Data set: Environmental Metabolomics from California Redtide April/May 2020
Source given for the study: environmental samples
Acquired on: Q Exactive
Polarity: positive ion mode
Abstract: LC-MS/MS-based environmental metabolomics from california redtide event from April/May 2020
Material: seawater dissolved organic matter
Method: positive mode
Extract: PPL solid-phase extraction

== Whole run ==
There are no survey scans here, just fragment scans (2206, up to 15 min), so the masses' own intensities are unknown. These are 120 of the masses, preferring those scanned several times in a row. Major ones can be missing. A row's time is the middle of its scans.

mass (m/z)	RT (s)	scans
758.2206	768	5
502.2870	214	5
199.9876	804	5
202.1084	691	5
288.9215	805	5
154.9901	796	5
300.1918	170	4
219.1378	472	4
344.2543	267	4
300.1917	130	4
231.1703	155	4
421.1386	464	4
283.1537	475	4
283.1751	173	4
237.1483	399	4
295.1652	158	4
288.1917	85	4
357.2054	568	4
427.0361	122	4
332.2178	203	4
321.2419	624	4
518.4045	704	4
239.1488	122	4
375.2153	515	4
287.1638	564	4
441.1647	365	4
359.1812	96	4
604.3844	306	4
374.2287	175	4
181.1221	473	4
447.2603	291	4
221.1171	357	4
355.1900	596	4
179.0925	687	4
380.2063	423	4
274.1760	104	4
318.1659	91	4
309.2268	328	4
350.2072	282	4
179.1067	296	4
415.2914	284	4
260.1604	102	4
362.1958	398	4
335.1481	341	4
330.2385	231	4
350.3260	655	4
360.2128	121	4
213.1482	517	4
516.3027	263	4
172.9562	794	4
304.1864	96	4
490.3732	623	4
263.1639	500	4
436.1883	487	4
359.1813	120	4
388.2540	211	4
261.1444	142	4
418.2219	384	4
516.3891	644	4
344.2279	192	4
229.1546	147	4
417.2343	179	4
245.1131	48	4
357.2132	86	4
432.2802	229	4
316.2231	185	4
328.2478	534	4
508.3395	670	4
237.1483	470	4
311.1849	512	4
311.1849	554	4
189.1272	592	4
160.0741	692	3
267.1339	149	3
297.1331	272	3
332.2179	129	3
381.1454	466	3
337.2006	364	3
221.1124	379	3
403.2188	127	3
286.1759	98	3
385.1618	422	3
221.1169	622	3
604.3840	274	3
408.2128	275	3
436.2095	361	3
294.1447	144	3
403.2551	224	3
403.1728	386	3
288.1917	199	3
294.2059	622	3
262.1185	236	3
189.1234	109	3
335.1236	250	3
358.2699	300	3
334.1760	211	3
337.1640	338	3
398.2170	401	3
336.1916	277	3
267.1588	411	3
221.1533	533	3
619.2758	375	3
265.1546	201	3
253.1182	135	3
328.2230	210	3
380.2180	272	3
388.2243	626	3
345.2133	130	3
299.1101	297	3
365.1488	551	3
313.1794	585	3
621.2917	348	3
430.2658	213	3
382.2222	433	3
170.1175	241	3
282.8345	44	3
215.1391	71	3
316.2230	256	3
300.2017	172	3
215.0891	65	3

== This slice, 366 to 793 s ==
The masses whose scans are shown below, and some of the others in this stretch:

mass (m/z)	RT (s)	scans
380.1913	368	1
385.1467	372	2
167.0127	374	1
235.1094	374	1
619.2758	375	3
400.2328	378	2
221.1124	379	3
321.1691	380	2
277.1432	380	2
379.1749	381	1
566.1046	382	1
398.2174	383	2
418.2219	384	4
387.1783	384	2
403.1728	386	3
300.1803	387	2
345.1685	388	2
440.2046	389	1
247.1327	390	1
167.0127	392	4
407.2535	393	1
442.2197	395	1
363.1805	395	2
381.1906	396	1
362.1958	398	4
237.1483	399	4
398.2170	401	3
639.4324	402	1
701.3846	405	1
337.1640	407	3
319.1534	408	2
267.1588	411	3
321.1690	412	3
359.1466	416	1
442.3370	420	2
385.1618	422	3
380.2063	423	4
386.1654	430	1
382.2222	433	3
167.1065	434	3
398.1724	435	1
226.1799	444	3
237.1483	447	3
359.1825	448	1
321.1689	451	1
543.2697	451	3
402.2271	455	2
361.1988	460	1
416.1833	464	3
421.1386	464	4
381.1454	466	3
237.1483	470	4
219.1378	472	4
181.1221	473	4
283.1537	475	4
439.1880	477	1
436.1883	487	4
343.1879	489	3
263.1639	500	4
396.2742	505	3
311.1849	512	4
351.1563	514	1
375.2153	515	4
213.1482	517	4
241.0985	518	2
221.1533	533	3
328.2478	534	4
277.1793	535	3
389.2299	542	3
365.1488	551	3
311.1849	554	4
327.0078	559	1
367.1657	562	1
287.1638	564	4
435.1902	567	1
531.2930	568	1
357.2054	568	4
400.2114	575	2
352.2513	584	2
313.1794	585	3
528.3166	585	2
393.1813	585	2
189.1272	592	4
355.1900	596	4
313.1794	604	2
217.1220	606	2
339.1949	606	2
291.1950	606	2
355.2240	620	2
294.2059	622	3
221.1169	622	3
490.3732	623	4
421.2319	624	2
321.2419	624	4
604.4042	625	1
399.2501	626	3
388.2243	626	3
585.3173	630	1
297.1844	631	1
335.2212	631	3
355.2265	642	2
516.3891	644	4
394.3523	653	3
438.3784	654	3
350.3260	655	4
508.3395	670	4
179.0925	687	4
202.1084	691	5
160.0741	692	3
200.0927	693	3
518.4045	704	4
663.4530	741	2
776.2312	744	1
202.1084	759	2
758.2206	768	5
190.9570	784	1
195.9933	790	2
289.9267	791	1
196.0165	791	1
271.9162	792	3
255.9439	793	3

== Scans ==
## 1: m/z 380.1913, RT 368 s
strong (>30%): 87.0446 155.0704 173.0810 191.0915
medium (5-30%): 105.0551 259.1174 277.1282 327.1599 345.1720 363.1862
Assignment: Tentatively CC(O)CC(=O)OC(C)CC(=O)OC(C)CC(=O)OC(C)CC(=O)O (C16H26O9, [M+NH4]+). Estimated probability 0.69.
Peaks:
- 277.1282 = C12H21O7+
- 259.1174 = C12H19O6+
- 191.0915 = C8H15O5+
- 173.0810 = C8H13O4+
- 155.0704 = C8H11O3+
- 105.0551 = C4H9O3+
- 87.0446 = C4H7O2+
Candidates for C16H26O9 [M+NH4]+, with the chance of each:
- CC(O)CC(=O)OC(C)CC(=O)OC(C)CC(=O)OC(C)CC(=O)O, p=69%
- something else, p=31%

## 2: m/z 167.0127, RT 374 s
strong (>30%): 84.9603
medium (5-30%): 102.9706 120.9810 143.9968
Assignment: Likely inorganic or metal-containing ion. Estimated probability 0.80.

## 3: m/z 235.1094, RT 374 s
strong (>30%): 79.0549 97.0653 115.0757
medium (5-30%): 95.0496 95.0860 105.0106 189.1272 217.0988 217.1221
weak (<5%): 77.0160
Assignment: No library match. Formula candidates: C10H20O4P+, score 0.82; C11H20ClO3+, score 0.08. Top candidate: [M+H]+ of C10H19O4P. Under C10H20O4P+: assigned product ions: 217.0988 C10H18O3P+, 97.0653 C6H9O+, 95.0860 C7H11+, 95.0496 C6H7O+, 79.0549 C6H7+. Losses from the precursor: H2O to 217.0988.

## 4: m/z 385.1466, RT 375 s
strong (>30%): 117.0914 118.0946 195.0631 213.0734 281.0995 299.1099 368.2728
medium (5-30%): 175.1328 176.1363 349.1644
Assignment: Comes out with scan 1, and the two masses fit one molecule, C16H26O9, as [M+NH4]+ there and [M+Na]+ here. Tentatively CC(O)CC(=O)OC(C)CC(=O)OC(C)CC(=O)OC(C)CC(=O)O (C16H26O9, [M+Na]+). Estimated probability 0.59.
Peaks:
- 299.1099 = C12H20NaO7+ (loss of C4H6O2)
- 281.0995 = C12H18NaO6+
- 213.0734 = C8H14NaO5+
- 195.0631 = C8H12NaO4+
- 175.1328 = C9H19O3+
- 117.0914 = C6H13O2+
Candidates for C16H26O9 [M+Na]+, with the chance of each:
- CC(O)CC(=O)OC(C)CC(=O)OC(C)CC(=O)OC(C)CC(=O)O, p=59%
- CCC(O)C(=O)OC(CC)C(=O)OC(CC)C(=O)OC(CC)C(=O)O, p=4%
- something else, p=37%

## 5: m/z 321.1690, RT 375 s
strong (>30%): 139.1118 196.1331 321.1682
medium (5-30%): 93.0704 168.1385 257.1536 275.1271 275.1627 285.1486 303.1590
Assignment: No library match. No confident formula. Losses from the precursor: H2O to 303.1590, 2 H2O to 285.1486, C2H6O to 275.1271, CH2O2 + H2O to 257.1536. Fragments with one fitting formula: 168.1385 C10H18NO+, 139.1118 C9H15O+, 93.0704 C7H9+.

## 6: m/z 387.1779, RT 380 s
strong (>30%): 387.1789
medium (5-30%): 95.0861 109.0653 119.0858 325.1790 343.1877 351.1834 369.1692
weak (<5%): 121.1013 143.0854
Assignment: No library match. No confident formula. Losses from the precursor: H2O to 369.1692. Fragments with one fitting formula: 143.0854 C11H11+, 121.1013 C9H13+, 119.0858 C9H11+, 109.0653 C7H9O+, 95.0861 C7H11+.

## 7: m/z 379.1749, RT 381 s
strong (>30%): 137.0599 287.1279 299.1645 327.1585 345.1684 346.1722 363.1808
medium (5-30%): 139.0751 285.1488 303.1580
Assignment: Ion C20H27O7+, likely [M+H]+ of C20H26O7; structure open. Estimated probability 0.84.
Peaks:
- 299.1645 = C19H23O3+ (loss of CH4O4)
- 287.1279 = C17H19O4+ (loss of C3H8O3)
- 285.1488 = C18H21O3+ (loss of C2H6O4)
- 139.0751 = C8H11O2+
- 137.0599 = C8H9O2+

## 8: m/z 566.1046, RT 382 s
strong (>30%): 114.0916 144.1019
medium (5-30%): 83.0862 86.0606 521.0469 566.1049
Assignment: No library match. No confident formula. Fragments with one fitting formula: 114.0916 C6H12NO+, 86.0606 C4H8NO+, 83.0862 C6H11+.

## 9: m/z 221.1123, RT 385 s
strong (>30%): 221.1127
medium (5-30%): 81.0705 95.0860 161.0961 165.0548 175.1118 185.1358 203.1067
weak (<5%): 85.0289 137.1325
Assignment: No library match. No confident formula. Losses from the precursor: HCl to 185.1358. Fragments with one fitting formula: 95.0860 C7H11+, 85.0289 C4H5O2+, 81.0705 C6H9+.

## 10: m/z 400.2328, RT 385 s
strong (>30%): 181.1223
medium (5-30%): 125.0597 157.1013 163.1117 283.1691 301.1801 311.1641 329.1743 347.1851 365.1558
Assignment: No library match. Formula candidates: C20H34NO7+, score 0.70. Top candidate: [M+NH4]+ of C20H30O7. Under C20H34NO7+: assigned ions: 347.1851 C20H27O5+, 329.1743 C20H25O4+, 311.1641 C20H23O3+, 301.1801 C19H25O3+, 283.1691 C19H23O2+, 181.1223 C11H17O2+, 163.1117 C11H15O+, 157.1013 C12H13+, 125.0597 C7H9O2+.

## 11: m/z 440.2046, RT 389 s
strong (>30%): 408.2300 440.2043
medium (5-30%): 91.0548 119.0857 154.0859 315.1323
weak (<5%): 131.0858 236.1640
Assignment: Best ion formula, uncertain: C23H31NNaO6+. This ion alone may not settle the call. Much of the strong signal is not assigned to this ion.

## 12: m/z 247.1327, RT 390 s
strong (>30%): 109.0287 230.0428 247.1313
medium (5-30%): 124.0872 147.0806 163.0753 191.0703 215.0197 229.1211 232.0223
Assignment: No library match. No confident formula. Losses from the precursor: C4H8 to 191.0703. Fragments with one fitting formula: 124.0872 C6H10N3+, 109.0287 C6H5O2+.

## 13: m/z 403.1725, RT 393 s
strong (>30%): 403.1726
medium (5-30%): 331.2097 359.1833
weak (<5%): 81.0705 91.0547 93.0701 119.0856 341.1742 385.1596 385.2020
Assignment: Ion C20H28NaO7+, likely [M+Na]+ of C20H28O7; structure open. Estimated probability 0.79.
Peaks:
- 403.1726 = C20H28NaO7+ precursor
- 359.1833 = C19H28NaO5+ (loss of CO2)
- 341.1742 = C19H26NaO4+ (loss of CH2O3)
- 119.0856 = C9H11+
- 93.0701 = C7H9+
- 91.0547 = C7H7+
- 81.0705 = C6H9+

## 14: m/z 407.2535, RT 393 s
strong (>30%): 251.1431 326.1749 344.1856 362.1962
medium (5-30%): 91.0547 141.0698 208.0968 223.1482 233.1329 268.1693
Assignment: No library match. Formula candidates: C22H35N2O5+, score 0.29. Losses from the precursor: C2H7N to 362.1962. Fragments with one fitting formula: 141.0698 C11H9+, 91.0547 C7H7+.

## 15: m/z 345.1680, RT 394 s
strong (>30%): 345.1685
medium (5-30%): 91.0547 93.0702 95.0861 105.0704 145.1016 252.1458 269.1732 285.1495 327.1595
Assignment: Best ion formula, uncertain: C18H26NaO5+. Estimated probability 0.72.
Peaks:
- 345.1685 = C18H26NaO5+ precursor
- 285.1495 = C18H21O3+
- 145.1016 = C11H13+
- 105.0704 = C8H9+
- 95.0861 = C7H11+
- 93.0702 = C7H9+
- 91.0547 = C7H7+

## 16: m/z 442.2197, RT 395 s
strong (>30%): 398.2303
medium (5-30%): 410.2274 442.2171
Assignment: Best ion formula, uncertain: C23H33NNaO6+. Estimated probability 0.51.
Peaks:
- 442.2171 = C23H33NNaO6+ precursor
- 398.2303 = C22H33NNaO4+ (loss of CO2)

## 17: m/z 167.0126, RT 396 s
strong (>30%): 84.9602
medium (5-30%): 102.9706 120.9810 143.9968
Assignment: Likely inorganic or metal-containing ion. Estimated probability 0.80.

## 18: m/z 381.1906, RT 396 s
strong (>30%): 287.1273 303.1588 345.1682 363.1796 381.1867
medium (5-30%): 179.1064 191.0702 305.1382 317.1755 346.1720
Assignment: Ion C20H29O7+, likely [M+H]+ of C20H28O7; structure open. Estimated probability 0.90.
Peaks:
- 363.1796 = C20H27O6+ (loss of H2O)
- 317.1755 = C19H25O4+ (loss of CH2O2 + H2O)
- 305.1382 = C17H21O5+ (loss of C3H8O2)
- 303.1588 = C18H23O4+ (loss of C2H6O3)
- 287.1273 = C17H19O4+
- 191.0702 = C11H11O3+
- 179.1064 = C11H15O2+

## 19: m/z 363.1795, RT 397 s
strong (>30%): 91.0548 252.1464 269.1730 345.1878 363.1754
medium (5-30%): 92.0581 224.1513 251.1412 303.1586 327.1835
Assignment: Best ion formula, uncertain: C20H27O6+. Much of the strong signal is not assigned to this ion.

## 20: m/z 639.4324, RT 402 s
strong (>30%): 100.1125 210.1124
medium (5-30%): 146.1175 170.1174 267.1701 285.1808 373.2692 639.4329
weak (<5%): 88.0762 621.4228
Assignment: Ion C33H59N4O8+, likely [M+H]+ of C33H58N4O8; structure open. Estimated probability 0.84. Class: Peptidomimetics.
Peaks:
- 639.4329 = C33H59N4O8+ precursor
- 621.4228 = C33H57N4O7+ (loss of H2O)
- 373.2692 = C19H37N2O5+
- 285.1808 = C14H25N2O4+
- 267.1701 = C14H23N2O3+
- 210.1124 = C11H16NO3+
- 170.1174 = C9H16NO2+
- 146.1175 = C7H16NO2+
- 100.1125 = C6H14N+
- 88.0762 = C4H10NO+
Candidates for C33H58N4O8 [M+H]+, with the chance of each:
- Sporidesmolide-I, CC(C)CC1N=C(O)C(C(C)C)N=C(O)C(C(C)C)OC(=O)C(CC(C)C)N(C)C(=O)C(C(C)C)N=C(O)C(C(C)C)OC1=O, p=9%
- CC(C)CC1NC(=O)C(C(C)C)NC(=O)CC(C)COC(=O)C(CC(C)C)N(C)C(=O)C(C(C)C)NC(=O)C(C(C)C)OC1=O, p=7%
- something else, p=84%

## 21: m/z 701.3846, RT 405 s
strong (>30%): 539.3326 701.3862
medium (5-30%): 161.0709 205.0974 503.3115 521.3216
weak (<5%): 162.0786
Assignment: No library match. Formula candidates: C34H57N2O13+, score 0.13. Losses from the precursor: C6H10O5 to 539.3326, C6H12O6 to 521.3216.

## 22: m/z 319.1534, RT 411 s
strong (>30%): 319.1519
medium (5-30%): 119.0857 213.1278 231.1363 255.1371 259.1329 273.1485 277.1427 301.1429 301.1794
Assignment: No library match. No confident formula. Losses from the precursor: H2O to 301.1429, CH2O2 to 273.1485, C2H4O2 to 259.1329, CH2O2 + H2O to 255.1371. Fragments with one fitting formula: 119.0857 C9H11+.

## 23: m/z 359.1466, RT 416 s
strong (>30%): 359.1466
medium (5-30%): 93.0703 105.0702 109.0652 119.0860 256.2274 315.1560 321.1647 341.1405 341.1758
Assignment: Best ion formula, uncertain: C18H24NaO6+. Estimated probability 0.60.
Peaks:
- 359.1466 = C18H24NaO6+ precursor
- 315.1560 = C17H24NaO4+ (loss of CO2)
- 119.0860 = C9H11+
- 109.0652 = C7H9O+
- 105.0702 = C8H9+
- 93.0703 = C7H9+

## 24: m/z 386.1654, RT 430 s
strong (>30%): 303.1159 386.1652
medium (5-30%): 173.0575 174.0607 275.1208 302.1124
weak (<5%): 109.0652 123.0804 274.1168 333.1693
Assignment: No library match. No confident formula. Fragments with one fitting formula: 109.0652 C7H9O+.

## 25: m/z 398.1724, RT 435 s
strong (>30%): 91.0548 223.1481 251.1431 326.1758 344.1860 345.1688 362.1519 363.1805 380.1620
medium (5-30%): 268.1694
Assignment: Ion C20H29ClNO5+, likely [M+H]+ of C20H28ClNO5; structure open. Estimated probability 0.70.
Peaks:
- 380.1620 = C20H27ClNO4+ (loss of H2O)
- 362.1519 = C20H25ClNO3+ (loss of 2 H2O)
- 344.1860 = C20H26NO4+
- 326.1758 = C20H24NO3+
- 268.1694 = C18H22NO+
- 251.1431 = C18H19O+
- 223.1481 = C17H19+
- 91.0548 = C7H7+

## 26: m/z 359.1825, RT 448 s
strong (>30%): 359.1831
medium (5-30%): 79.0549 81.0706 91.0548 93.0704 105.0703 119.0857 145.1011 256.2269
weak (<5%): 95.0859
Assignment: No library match. No confident formula. Fragments with one fitting formula: 145.1011 C11H13+, 119.0857 C9H11+, 105.0703 C8H9+, 95.0859 C7H11+, 93.0704 C7H9+, 91.0548 C7H7+, 81.0706 C6H9+, 79.0549 C6H7+.

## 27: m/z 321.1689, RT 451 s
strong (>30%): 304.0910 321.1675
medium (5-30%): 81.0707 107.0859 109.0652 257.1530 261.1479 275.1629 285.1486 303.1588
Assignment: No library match. No confident formula. Losses from the precursor: H2O to 303.1588, 2 H2O to 285.1486, C2H4O2 to 261.1479, CH2O2 + H2O to 257.1530. Fragments with one fitting formula: 109.0652 C7H9O+, 107.0859 C8H11+, 81.0707 C6H9+.

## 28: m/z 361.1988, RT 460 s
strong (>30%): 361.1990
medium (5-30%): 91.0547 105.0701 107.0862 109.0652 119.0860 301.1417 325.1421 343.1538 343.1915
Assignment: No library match. No confident formula. Fragments with one fitting formula: 119.0860 C9H11+, 109.0652 C7H9O+, 107.0862 C8H11+, 105.0701 C8H9+, 91.0547 C7H7+.

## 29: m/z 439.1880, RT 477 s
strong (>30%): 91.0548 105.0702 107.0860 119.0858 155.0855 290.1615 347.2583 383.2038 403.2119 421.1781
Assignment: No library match. No confident formula. Losses from the precursor: H2O to 421.1781, HCl to 403.2119. Fragments with one fitting formula: 155.0855 C12H11+, 119.0858 C9H11+, 107.0860 C8H11+, 105.0702 C8H9+, 91.0548 C7H7+.

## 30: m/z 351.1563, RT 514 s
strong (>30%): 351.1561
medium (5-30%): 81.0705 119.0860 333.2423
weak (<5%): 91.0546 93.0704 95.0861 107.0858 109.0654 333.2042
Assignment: Best ion formula, uncertain: C20H24NaO4+. This ion alone may not settle the call. Estimated probability 0.86.
Peaks:
- 351.1561 = C20H24NaO4+ precursor
- 119.0860 = C9H11+
- 109.0654 = C7H9O+
- 107.0858 = C8H11+
- 95.0861 = C7H11+
- 93.0704 = C7H9+
- 91.0546 = C7H7+
- 81.0705 = C6H9+

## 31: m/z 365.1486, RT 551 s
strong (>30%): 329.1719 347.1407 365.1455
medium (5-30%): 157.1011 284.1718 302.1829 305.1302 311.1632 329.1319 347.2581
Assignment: Ion C18H27ClNaO4+, likely [M+Na]+ of C18H27ClO4; structure open. A better scan would help confirm this. Estimated probability 0.84.
Peaks:
- 365.1455 = C18H27ClNaO4+ precursor
- 329.1719 = C18H26NaO4+ (loss of HCl)
- 305.1302 = C18H22ClO2+
- 157.1011 = C12H13+

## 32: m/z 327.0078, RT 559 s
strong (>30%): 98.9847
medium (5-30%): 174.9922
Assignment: Ion formula C9H19Cl3O4P+; adduct and structure open.

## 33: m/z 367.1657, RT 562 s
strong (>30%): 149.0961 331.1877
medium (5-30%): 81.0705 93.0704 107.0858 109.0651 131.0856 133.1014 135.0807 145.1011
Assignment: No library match. No confident formula. Fragments with one fitting formula: 145.1011 C11H13+, 135.0807 C9H11O+, 133.1014 C10H13+, 131.0856 C10H11+, 109.0651 C7H9O+, 107.0858 C8H11+, 93.0704 C7H9+, 81.0705 C6H9+.

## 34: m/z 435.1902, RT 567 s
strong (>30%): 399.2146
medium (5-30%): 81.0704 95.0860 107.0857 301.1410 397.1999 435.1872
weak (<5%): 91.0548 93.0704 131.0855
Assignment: Ion C22H33ClNaO5+, likely [M+Na]+ of C22H33ClO5; structure open. Estimated probability 0.88.
Peaks:
- 435.1872 = C22H33ClNaO5+ precursor
- 399.2146 = C22H32NaO5+ (loss of HCl)
- 301.1410 = C16H22NaO4+
- 131.0855 = C10H11+
- 107.0857 = C8H11+
- 95.0860 = C7H11+
- 93.0704 = C7H9+
- 91.0548 = C7H7+
- 81.0704 = C6H9+

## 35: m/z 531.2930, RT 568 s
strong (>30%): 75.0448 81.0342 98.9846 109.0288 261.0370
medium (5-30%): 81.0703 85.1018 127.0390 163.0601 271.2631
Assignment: Tentatively the lipid LPI O-14:0 (C23H47O11P, [M+H]+). Estimated probability 0.65.
Peaks:
- 271.2631 = C17H35O2+
- 261.0370 = C6H14O9P+
- 163.0601 = C6H11O5+
- 127.0390 = C6H7O3+
- 109.0288 = C6H5O2+
- 98.9846 = H4O4P+
- 85.1018 = C6H13+
- 81.0703 = C6H9+
- 81.0342 = C5H5O+
- 75.0448 = C3H7O2+

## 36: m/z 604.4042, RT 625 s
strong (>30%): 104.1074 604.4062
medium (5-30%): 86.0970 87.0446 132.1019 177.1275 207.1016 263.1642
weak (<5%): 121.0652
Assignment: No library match. Formula candidates: C31H58NO10+, score 0.73. Under C31H58NO10+: assigned ions: 263.1642 C16H23O3+, 207.1016 C12H15O3+, 177.1275 C12H17O+, 121.0652 C8H9O+, 87.0446 C4H7O2+.

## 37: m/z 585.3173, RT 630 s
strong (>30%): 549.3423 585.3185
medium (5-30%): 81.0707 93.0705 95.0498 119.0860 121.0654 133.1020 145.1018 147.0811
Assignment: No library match. No confident formula. Losses from the precursor: HCl to 549.3423. Fragments with one fitting formula: 145.1018 C11H13+, 133.1020 C10H13+, 121.0654 C8H9O+, 119.0860 C9H11+, 95.0498 C6H7O+, 93.0705 C7H9+, 81.0707 C6H9+.

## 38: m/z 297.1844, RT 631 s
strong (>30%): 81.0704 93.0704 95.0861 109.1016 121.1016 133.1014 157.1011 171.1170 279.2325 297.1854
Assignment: Ion formula C20H25O2+; adduct and structure open. Estimated probability 1.00.
Peaks:
- 297.1854 = C20H25O2+ precursor
- 171.1170 = C13H15+
- 157.1011 = C12H13+
- 133.1014 = C10H13+
- 121.1016 = C9H13+
- 109.1016 = C8H13+
- 95.0861 = C7H11+
- 93.0704 = C7H9+
- 81.0704 = C6H9+

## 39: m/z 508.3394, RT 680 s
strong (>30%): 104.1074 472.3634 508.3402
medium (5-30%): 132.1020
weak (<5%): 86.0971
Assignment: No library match. No confident formula. Losses from the precursor: HCl to 472.3634. Fragments with one fitting formula: 132.1020 C6H14NO2+, 104.1074 C5H14NO+.

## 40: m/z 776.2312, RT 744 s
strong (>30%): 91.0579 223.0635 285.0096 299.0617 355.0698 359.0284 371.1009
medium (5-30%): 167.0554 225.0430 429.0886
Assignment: Likely siloxane background ion. Estimated probability 0.95.

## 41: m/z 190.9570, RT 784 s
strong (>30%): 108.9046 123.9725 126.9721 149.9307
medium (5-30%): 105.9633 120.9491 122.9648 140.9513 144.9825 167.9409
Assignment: Likely inorganic or metal-containing ion. Estimated probability 0.80.

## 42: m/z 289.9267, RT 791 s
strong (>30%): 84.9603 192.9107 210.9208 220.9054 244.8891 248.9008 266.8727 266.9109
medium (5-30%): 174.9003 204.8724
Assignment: Likely inorganic or metal-containing ion. Estimated probability 0.80.

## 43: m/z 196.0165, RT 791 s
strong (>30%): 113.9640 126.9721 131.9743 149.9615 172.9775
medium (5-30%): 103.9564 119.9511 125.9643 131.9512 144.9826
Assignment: Likely inorganic or metal-containing ion. Estimated probability 0.80.

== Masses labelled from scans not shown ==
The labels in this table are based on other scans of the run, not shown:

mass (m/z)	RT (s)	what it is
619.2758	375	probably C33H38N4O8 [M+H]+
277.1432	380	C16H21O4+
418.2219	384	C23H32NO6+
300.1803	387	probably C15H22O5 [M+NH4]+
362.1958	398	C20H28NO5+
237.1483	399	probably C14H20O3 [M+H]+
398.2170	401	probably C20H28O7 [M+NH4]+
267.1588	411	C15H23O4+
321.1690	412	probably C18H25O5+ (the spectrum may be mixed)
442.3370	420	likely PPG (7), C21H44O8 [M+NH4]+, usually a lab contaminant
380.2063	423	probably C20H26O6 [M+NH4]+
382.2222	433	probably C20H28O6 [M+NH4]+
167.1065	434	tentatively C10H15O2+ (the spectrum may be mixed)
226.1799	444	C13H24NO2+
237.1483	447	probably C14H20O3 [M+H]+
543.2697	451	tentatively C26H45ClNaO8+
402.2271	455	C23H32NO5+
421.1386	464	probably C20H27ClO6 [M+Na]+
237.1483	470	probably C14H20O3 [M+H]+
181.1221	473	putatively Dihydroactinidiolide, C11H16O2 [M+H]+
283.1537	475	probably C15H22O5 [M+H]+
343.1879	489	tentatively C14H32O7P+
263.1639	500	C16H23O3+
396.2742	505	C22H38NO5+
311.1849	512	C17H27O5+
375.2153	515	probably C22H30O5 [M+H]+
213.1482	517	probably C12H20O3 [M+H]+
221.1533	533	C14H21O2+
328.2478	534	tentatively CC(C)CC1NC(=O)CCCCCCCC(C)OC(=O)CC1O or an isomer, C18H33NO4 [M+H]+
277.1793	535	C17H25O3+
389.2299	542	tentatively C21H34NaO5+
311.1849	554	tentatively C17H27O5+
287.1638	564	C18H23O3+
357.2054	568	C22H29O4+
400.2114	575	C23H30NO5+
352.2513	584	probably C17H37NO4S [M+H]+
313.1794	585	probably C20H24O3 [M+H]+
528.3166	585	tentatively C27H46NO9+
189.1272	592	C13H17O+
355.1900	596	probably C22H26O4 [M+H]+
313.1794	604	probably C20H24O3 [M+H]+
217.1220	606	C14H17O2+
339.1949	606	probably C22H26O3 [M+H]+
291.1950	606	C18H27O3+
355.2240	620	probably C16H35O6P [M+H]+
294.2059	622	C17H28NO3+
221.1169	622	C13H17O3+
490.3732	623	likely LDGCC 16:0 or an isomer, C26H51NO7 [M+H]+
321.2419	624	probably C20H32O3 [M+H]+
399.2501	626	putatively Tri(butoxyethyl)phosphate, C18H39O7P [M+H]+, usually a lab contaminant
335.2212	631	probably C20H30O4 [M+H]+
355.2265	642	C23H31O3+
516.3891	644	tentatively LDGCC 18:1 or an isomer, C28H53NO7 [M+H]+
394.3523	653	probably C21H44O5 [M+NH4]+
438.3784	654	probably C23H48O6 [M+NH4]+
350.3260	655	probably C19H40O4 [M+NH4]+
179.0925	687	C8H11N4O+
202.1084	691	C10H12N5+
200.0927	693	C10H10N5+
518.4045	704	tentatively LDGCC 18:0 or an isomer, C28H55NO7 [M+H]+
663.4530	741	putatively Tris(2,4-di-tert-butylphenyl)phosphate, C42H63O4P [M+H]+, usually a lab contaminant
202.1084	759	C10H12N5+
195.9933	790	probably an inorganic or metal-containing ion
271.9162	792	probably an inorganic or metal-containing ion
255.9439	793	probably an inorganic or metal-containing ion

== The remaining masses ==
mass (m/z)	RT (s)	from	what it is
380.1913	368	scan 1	tentatively CC(O)CC(=O)OC(C)CC(=O)OC(C)CC(=O)OC(C)CC(=O)O, C16H26O9 [M+NH4]+
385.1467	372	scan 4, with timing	probably [M+Na]+ of the molecule that gives 380.1913 (C16H26O9)
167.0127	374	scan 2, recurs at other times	probably an inorganic or metal-containing ion (perhaps background, or a peak's tail)
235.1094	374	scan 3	not assigned
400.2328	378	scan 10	not assigned
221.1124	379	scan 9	not assigned
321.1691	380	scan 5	not assigned
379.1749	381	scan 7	probably C20H26O7 [M+H]+
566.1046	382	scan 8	not assigned
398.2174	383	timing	probably [M+NH4]+ of the molecule that gives 403.1728 (C20H28O7)
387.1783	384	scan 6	not assigned
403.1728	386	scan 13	probably C20H28O7 [M+Na]+
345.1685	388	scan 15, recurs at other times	tentatively C18H26NaO5+ (perhaps background, or a peak's tail)
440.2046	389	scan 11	tentatively C23H31NNaO6+ (the spectrum may be mixed)
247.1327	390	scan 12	not assigned
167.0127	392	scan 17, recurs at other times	probably an inorganic or metal-containing ion (perhaps background, or a peak's tail)
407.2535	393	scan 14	not assigned
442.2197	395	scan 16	tentatively C23H33NNaO6+
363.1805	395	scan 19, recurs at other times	tentatively C20H27O6+ (the spectrum may be mixed) (perhaps background, or a peak's tail)
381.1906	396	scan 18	probably C20H28O7 [M+H]+
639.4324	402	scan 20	probably C33H58N4O8 [M+H]+
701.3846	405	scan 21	not assigned
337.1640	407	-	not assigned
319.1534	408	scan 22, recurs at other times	not assigned (perhaps background, or a peak's tail)
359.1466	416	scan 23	tentatively C18H24NaO6+
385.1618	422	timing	probably [M+Na]+ of the molecule that gives 380.2063 (C20H26O6)
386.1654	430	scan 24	not assigned
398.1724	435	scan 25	probably C20H28ClNO5 [M+H]+
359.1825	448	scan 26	not assigned
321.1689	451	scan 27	not assigned
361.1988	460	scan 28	not assigned
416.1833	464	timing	probably [M+NH4]+ of the molecule that gives 421.1386 (C20H27ClO6)
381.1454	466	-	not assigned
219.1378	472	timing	probably [M+H-H2O]+ of the molecule that gives 237.1483 (C14H20O3)
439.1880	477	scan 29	not assigned
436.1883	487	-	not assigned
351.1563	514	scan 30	tentatively C20H24NaO4+
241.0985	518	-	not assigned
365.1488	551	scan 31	probably C18H27ClO4 [M+Na]+
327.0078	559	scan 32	probably C9H19Cl3O4P+
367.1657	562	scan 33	not assigned
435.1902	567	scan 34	probably C22H33ClO5 [M+Na]+
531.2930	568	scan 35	tentatively LPI O-14:0, C23H47O11P [M+H]+
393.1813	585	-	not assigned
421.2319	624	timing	probably [M+Na]+ of the molecule that gives 399.2501 (putatively Tri(butoxyethyl)phosphate), usually a lab contaminant
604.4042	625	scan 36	not assigned
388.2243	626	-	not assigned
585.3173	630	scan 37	not assigned
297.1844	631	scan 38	C20H25O2+
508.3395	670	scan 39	not assigned
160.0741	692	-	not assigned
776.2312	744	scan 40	probably a siloxane background ion
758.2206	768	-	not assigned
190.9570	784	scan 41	probably an inorganic or metal-containing ion
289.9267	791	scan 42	probably an inorganic or metal-containing ion
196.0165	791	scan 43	probably an inorganic or metal-containing ion

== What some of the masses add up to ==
- At 368 s, 2 masses probably come from one molecule, tentatively CC(O)CC(=O)OC(C)CC(=O)OC(C)CC(=O)OC(C)CC(=O)O (C16H26O9): 380.1913 [M+NH4]+ and 385.1467 [M+Na]+.
- At 386 s, 2 masses probably come from one molecule, C20H28O7: 403.1728 [M+Na]+ and 398.2174 [M+NH4]+.
- At 423 s, 2 masses probably come from one molecule, C20H26O6: 380.2063 [M+NH4]+ and 385.1618 [M+Na]+.
- At 464 s, 2 masses probably come from one molecule, C20H27ClO6: 421.1386 [M+Na]+ and 416.1833 [M+NH4]+.
- At 470 s, 2 masses probably come from one molecule, C14H20O3: 237.1483 [M+H]+ and 219.1378 [M+H-H2O]+.
- At 626 s, 2 masses probably come from one molecule, putatively Tri(butoxyethyl)phosphate (C18H39O7P), usually a lab contaminant: 399.2501 [M+H]+ and 421.2319 [M+Na]+.